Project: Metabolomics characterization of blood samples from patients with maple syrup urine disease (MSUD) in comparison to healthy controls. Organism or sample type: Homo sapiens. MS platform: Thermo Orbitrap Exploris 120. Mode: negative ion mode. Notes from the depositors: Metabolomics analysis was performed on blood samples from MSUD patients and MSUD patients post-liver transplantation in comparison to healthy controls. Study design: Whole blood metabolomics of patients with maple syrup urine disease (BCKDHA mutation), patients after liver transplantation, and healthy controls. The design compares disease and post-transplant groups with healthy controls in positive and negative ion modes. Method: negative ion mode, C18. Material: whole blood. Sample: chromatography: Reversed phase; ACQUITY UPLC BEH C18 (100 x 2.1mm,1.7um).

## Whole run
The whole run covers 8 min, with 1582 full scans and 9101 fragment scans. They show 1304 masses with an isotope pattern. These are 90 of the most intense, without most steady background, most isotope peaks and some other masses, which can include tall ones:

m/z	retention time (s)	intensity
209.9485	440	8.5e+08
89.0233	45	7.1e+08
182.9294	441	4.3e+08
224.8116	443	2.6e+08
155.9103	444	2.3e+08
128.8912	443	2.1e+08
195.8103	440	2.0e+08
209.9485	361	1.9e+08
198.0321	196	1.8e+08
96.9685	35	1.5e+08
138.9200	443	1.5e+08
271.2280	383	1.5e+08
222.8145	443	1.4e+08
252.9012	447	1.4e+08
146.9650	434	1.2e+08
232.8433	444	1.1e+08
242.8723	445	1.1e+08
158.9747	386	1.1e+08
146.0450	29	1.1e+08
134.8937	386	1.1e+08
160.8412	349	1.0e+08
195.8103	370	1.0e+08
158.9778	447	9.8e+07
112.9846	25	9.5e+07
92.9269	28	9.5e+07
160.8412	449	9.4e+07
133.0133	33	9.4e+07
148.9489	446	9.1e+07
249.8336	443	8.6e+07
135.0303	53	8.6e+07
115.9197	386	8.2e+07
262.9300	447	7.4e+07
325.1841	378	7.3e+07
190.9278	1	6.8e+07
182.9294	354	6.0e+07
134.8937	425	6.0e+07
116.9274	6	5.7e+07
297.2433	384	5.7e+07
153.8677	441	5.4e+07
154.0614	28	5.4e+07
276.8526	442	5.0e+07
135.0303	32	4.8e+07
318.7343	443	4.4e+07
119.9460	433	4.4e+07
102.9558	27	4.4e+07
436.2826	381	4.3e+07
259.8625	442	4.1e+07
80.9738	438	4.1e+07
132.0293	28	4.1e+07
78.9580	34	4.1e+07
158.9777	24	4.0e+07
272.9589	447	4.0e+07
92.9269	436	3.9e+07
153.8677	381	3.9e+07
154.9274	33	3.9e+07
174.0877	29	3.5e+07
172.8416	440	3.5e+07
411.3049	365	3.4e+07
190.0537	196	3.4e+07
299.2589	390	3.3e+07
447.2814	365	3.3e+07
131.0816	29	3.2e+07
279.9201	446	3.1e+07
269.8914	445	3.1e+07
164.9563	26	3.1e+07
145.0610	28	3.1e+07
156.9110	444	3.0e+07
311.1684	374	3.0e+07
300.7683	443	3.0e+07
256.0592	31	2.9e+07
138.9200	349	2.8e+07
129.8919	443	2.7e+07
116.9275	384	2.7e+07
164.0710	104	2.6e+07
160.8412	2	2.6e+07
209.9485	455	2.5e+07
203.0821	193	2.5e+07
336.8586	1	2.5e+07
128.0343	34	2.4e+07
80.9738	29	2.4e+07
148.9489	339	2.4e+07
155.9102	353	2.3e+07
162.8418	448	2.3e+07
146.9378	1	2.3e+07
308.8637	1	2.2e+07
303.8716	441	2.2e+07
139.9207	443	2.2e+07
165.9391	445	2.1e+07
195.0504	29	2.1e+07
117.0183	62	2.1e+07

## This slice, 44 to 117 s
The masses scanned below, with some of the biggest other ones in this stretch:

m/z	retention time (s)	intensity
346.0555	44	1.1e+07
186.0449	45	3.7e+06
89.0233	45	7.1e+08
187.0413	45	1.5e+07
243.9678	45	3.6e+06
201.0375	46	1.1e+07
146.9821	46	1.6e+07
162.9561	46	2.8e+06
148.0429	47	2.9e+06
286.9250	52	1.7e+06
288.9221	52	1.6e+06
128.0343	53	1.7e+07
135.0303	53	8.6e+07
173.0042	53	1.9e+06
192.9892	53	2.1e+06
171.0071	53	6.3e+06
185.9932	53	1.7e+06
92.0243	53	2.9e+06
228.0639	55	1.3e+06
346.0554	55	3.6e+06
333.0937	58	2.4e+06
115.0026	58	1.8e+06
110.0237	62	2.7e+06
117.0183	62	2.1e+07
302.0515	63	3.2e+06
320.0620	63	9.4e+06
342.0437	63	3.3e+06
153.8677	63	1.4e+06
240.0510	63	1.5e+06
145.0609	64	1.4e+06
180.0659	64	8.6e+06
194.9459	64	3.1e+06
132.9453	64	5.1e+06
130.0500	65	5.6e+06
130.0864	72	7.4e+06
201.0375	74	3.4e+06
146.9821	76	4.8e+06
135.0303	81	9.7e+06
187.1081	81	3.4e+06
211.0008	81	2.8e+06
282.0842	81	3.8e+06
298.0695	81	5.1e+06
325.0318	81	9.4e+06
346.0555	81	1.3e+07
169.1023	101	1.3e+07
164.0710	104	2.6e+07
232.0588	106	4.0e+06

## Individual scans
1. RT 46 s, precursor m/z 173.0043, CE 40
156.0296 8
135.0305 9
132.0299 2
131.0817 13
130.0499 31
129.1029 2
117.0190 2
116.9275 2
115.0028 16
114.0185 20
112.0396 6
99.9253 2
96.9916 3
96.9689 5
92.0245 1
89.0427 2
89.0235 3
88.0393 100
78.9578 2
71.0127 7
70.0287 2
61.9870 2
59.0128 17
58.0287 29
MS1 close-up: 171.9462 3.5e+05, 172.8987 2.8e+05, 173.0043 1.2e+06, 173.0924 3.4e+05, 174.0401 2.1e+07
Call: Unknown.

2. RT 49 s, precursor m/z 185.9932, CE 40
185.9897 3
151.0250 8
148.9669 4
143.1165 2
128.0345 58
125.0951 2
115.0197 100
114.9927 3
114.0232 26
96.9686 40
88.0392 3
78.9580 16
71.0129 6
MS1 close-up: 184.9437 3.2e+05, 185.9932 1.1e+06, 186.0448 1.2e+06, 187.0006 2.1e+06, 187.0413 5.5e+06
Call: No confident match or formula. The spectrum may be mixed.

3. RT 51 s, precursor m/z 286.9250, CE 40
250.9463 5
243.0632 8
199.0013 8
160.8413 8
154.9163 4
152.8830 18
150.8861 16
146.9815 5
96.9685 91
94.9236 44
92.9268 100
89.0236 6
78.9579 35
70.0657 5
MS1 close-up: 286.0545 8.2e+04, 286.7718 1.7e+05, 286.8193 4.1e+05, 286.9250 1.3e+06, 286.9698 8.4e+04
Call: Reads as inorganic or metal-containing ion.

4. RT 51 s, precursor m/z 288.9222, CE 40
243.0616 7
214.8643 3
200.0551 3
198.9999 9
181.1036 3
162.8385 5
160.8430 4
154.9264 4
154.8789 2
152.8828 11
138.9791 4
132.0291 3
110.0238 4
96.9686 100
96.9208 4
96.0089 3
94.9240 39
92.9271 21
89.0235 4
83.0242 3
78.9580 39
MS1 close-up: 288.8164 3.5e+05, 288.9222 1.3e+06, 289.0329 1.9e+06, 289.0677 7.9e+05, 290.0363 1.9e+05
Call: Reads as inorganic or metal-containing ion. The spectrum may be mixed.

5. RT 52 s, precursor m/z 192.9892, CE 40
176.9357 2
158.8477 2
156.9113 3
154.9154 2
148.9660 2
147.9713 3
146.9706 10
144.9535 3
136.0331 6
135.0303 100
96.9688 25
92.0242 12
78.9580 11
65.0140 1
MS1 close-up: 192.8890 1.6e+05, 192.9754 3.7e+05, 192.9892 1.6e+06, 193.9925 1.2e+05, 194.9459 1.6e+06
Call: Unknown.

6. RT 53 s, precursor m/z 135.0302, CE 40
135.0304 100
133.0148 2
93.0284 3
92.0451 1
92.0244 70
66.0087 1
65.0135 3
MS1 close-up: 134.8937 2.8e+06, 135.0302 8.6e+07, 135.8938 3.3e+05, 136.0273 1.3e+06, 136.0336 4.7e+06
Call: The ion is C5H3N4O-. Class: Imidazopyrimidines.
Assigned peaks:
65.0135: C3HN2- (loss of C2H2N2O)
92.0244: C4H2N3- (loss of HNCO)
135.0304: precursor

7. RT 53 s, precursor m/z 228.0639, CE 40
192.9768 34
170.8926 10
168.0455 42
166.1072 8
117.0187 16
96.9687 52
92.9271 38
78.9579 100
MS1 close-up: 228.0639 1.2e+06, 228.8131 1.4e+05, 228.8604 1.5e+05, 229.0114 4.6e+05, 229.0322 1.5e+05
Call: The ion is C6H15NO6P-. Class: Organic phosphoric acids and derivatives.
Assigned peaks:
78.9579: O3P-
96.9687: H2O4P-

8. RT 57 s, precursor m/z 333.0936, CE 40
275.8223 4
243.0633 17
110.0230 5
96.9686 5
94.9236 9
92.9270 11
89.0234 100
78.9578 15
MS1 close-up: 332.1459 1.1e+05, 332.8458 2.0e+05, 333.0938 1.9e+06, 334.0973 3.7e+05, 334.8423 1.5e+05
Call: Tentative formulas, best first: C10H22O10P- 0.15.

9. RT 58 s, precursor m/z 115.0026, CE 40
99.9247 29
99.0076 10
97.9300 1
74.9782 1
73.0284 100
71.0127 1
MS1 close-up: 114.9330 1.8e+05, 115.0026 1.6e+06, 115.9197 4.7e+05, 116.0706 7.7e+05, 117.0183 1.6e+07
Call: Unknown.

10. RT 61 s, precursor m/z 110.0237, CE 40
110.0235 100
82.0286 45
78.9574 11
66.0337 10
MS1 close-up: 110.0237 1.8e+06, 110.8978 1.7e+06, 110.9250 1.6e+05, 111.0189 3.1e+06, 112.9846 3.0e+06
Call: C5H4NO2-; most likely C5H5NO2 as [M-H]-. No structure assigned.
Ranked candidates for C5H5NO2 [M-H]-:
2,3-Dihydroxypyridine, Oc1cccnc1O: 0.26
2,5-Dihydroxypyridine, Oc1ccc(O)nc1: 0.12
3,4-dihydroxypyridine, Oc1ccncc1O: 0.07
something else: 0.55
Assigned peaks:
66.0337: C4H4N- (loss of CO2)
82.0286: C4H4NO- (loss of CO)
110.0235: precursor

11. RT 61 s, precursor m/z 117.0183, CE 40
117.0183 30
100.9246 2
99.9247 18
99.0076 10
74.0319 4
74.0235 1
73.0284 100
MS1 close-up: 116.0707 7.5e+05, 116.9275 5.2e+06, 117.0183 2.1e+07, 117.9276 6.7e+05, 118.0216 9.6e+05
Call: Neutral losses: H2O to 99.0076, CO2 to 73.0284.

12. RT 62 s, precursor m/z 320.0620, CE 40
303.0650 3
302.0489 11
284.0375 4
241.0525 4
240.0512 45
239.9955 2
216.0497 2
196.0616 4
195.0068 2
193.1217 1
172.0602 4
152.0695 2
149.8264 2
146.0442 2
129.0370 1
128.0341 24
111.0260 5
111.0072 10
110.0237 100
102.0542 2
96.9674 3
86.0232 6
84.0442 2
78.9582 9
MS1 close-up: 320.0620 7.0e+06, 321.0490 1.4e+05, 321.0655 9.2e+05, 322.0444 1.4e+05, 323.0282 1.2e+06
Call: C11H14NO10-; most likely C11H15NO10 as [M-H]-. No structure assigned. Class: Carboxylic acids and derivatives.
Ranked candidates for C11H15NO10 [M-H]-:
O=C(O)CCC(NC(=O)CC(O)(CC(=O)O)C(=O)O)C(=O)O: 0.47
O=C(O)CCC(NC(=O)C(O)(CC(=O)O)CC(=O)O)C(=O)O: 0.30
something else: 0.23
Assigned peaks:
86.0232: C3H4NO2-
110.0237: C5H4NO2-
111.0072: C5H3O3-
128.0341: C5H6NO3-
172.0602: C7H10NO4-
302.0489: C11H12NO9- (loss of H2O)

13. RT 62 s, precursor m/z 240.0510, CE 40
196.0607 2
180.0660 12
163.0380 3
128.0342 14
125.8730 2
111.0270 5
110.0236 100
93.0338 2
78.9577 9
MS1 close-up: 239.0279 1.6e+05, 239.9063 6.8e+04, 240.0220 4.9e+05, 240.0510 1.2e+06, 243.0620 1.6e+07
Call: The ion is C10H10NO6-.
Assigned peaks:
110.0236: C5H4NO2-
128.0342: C5H6NO3-

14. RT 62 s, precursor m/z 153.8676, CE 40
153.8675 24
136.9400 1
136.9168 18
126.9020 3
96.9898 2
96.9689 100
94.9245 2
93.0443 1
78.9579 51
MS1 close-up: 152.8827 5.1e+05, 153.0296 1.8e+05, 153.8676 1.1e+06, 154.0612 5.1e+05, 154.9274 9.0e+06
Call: Reads as inorganic or metal-containing ion.

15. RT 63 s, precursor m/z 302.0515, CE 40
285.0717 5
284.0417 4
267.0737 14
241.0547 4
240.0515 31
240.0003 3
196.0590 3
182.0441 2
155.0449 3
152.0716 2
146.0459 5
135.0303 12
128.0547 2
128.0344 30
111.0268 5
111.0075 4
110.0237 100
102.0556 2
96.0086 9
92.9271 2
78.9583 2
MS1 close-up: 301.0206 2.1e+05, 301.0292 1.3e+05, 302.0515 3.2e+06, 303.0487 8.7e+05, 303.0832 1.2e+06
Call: Elutes with scan 12, and together they fit one molecule, C11H15NO10, as [M-H]- there and [M-H-H2O]- here. That would make the ion C11H12NO9-.
Assigned peaks:
96.0086: C4H2NO2-
110.0237: C5H4NO2-
111.0075: C5H3O3-
128.0344: C5H6NO3-

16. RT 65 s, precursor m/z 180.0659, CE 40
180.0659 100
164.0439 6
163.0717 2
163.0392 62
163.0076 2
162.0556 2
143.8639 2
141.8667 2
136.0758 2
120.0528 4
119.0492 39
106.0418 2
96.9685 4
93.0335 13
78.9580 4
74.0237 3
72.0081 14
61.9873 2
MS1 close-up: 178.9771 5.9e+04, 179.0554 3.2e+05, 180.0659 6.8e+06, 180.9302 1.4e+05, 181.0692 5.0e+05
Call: Neutral formula C9H11NO3 ([M-H]-); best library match Tyrosine, SMILES NC(Cc1ccc(O)cc1)C(=O)O.
Assigned peaks:
72.0081: C2H2NO2-
74.0237: C2H4NO2- glycinate
93.0335: C6H5O- (piece *c1ccc(O)cc1)
119.0492: C8H7O- (loss of CH3NO2)
136.0758: C8H10NO- (loss of CO2)
162.0556: C9H8NO2- (loss of H2O)
163.0392: C9H7O3- (loss of NH3)
180.0659: precursor

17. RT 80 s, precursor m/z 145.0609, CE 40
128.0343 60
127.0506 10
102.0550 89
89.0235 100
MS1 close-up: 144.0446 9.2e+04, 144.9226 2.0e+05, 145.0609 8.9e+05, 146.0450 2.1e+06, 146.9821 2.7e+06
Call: C5H9N2O3-; most likely C5H10N2O3 as [M-H]-. No structure assigned.
Assigned peaks:
89.0235: C3H5O3- (loss of C2H4N2)
102.0550: C4H8NO2- (loss of HNCO)
127.0506: C5H7N2O2- (loss of H2O)
128.0343: C5H6NO3- (loss of NH3)

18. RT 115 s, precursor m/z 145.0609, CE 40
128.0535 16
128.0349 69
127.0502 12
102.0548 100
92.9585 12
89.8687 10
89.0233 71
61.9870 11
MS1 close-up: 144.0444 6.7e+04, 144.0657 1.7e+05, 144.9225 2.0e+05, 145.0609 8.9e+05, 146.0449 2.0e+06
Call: The ion is C5H9N2O3-.
Assigned peaks:
89.0233: C3H5O3- (loss of C2H4N2)
102.0548: C4H8NO2- (loss of HNCO)
127.0502: C5H7N2O2- (loss of H2O)
128.0349: C5H6NO3- (loss of NH3)

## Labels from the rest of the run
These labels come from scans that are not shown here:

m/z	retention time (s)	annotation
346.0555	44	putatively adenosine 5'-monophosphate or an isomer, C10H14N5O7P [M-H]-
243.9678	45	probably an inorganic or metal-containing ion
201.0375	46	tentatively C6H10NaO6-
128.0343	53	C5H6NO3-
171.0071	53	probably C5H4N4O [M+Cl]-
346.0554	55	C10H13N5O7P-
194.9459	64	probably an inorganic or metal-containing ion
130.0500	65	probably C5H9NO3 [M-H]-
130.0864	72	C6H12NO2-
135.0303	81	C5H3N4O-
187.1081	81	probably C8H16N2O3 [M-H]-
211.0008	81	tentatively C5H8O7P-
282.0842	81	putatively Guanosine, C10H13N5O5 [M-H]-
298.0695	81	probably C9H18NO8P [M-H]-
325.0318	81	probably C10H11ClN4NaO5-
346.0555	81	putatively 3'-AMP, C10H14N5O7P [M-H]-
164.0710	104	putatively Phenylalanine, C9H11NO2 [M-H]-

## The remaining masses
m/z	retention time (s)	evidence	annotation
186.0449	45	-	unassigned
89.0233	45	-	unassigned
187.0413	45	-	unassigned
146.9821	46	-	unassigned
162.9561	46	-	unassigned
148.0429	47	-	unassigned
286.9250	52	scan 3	probably an inorganic or metal-containing ion
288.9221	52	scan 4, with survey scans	probably an isotope peak of 286.9250
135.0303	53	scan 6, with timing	probably [M-H]- of the molecule that gives 171.0071 (C5H4N4O)
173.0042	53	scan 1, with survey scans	probably an isotope peak of 171.0071
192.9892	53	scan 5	unassigned
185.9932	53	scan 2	unassigned
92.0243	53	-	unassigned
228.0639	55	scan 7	C6H15NO6P-
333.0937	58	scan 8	unassigned
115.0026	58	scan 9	unassigned
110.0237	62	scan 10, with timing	C5H4NO2-, probably an in-source fragment of the molecule that gives 320.0620 (C11H15NO10)
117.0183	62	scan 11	unassigned
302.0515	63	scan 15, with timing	probably [M-H-H2O]- of the molecule that gives 320.0620 (C11H15NO10)
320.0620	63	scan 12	probably C11H15NO10 [M-H]-
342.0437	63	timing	probably [M+Na-2H]- of the molecule that gives 320.0620 (C11H15NO10)
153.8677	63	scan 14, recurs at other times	probably an inorganic or metal-containing ion (perhaps background, or a peak's tail)
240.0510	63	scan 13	C10H10NO6-
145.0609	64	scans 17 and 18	probably C5H10N2O3 [M-H]-
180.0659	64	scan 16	putatively Tyrosine, C9H11NO3 [M-H]-
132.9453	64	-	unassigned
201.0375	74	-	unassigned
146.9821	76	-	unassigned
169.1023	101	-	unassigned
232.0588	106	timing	probably [M-H+HCOONa]- of the molecule that gives 164.0710 (putatively Phenylalanine)

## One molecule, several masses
- At 53 s, 2 masses probably come from one molecule, C5H4N4O: 171.0071 [M+Cl]- and 135.0303 [M-H]-.
- At 63 s, 4 masses probably come from one molecule, C11H15NO10: 320.0620 [M-H]-, 342.0437 [M+Na-2H]-, 302.0515 [M-H-H2O]- and 110.0237 fragment.
- At 104 s, 2 masses probably come from one molecule, putatively Phenylalanine (C9H11NO2): 164.0710 [M-H]- and 232.0588 [M-H+HCOONa]-.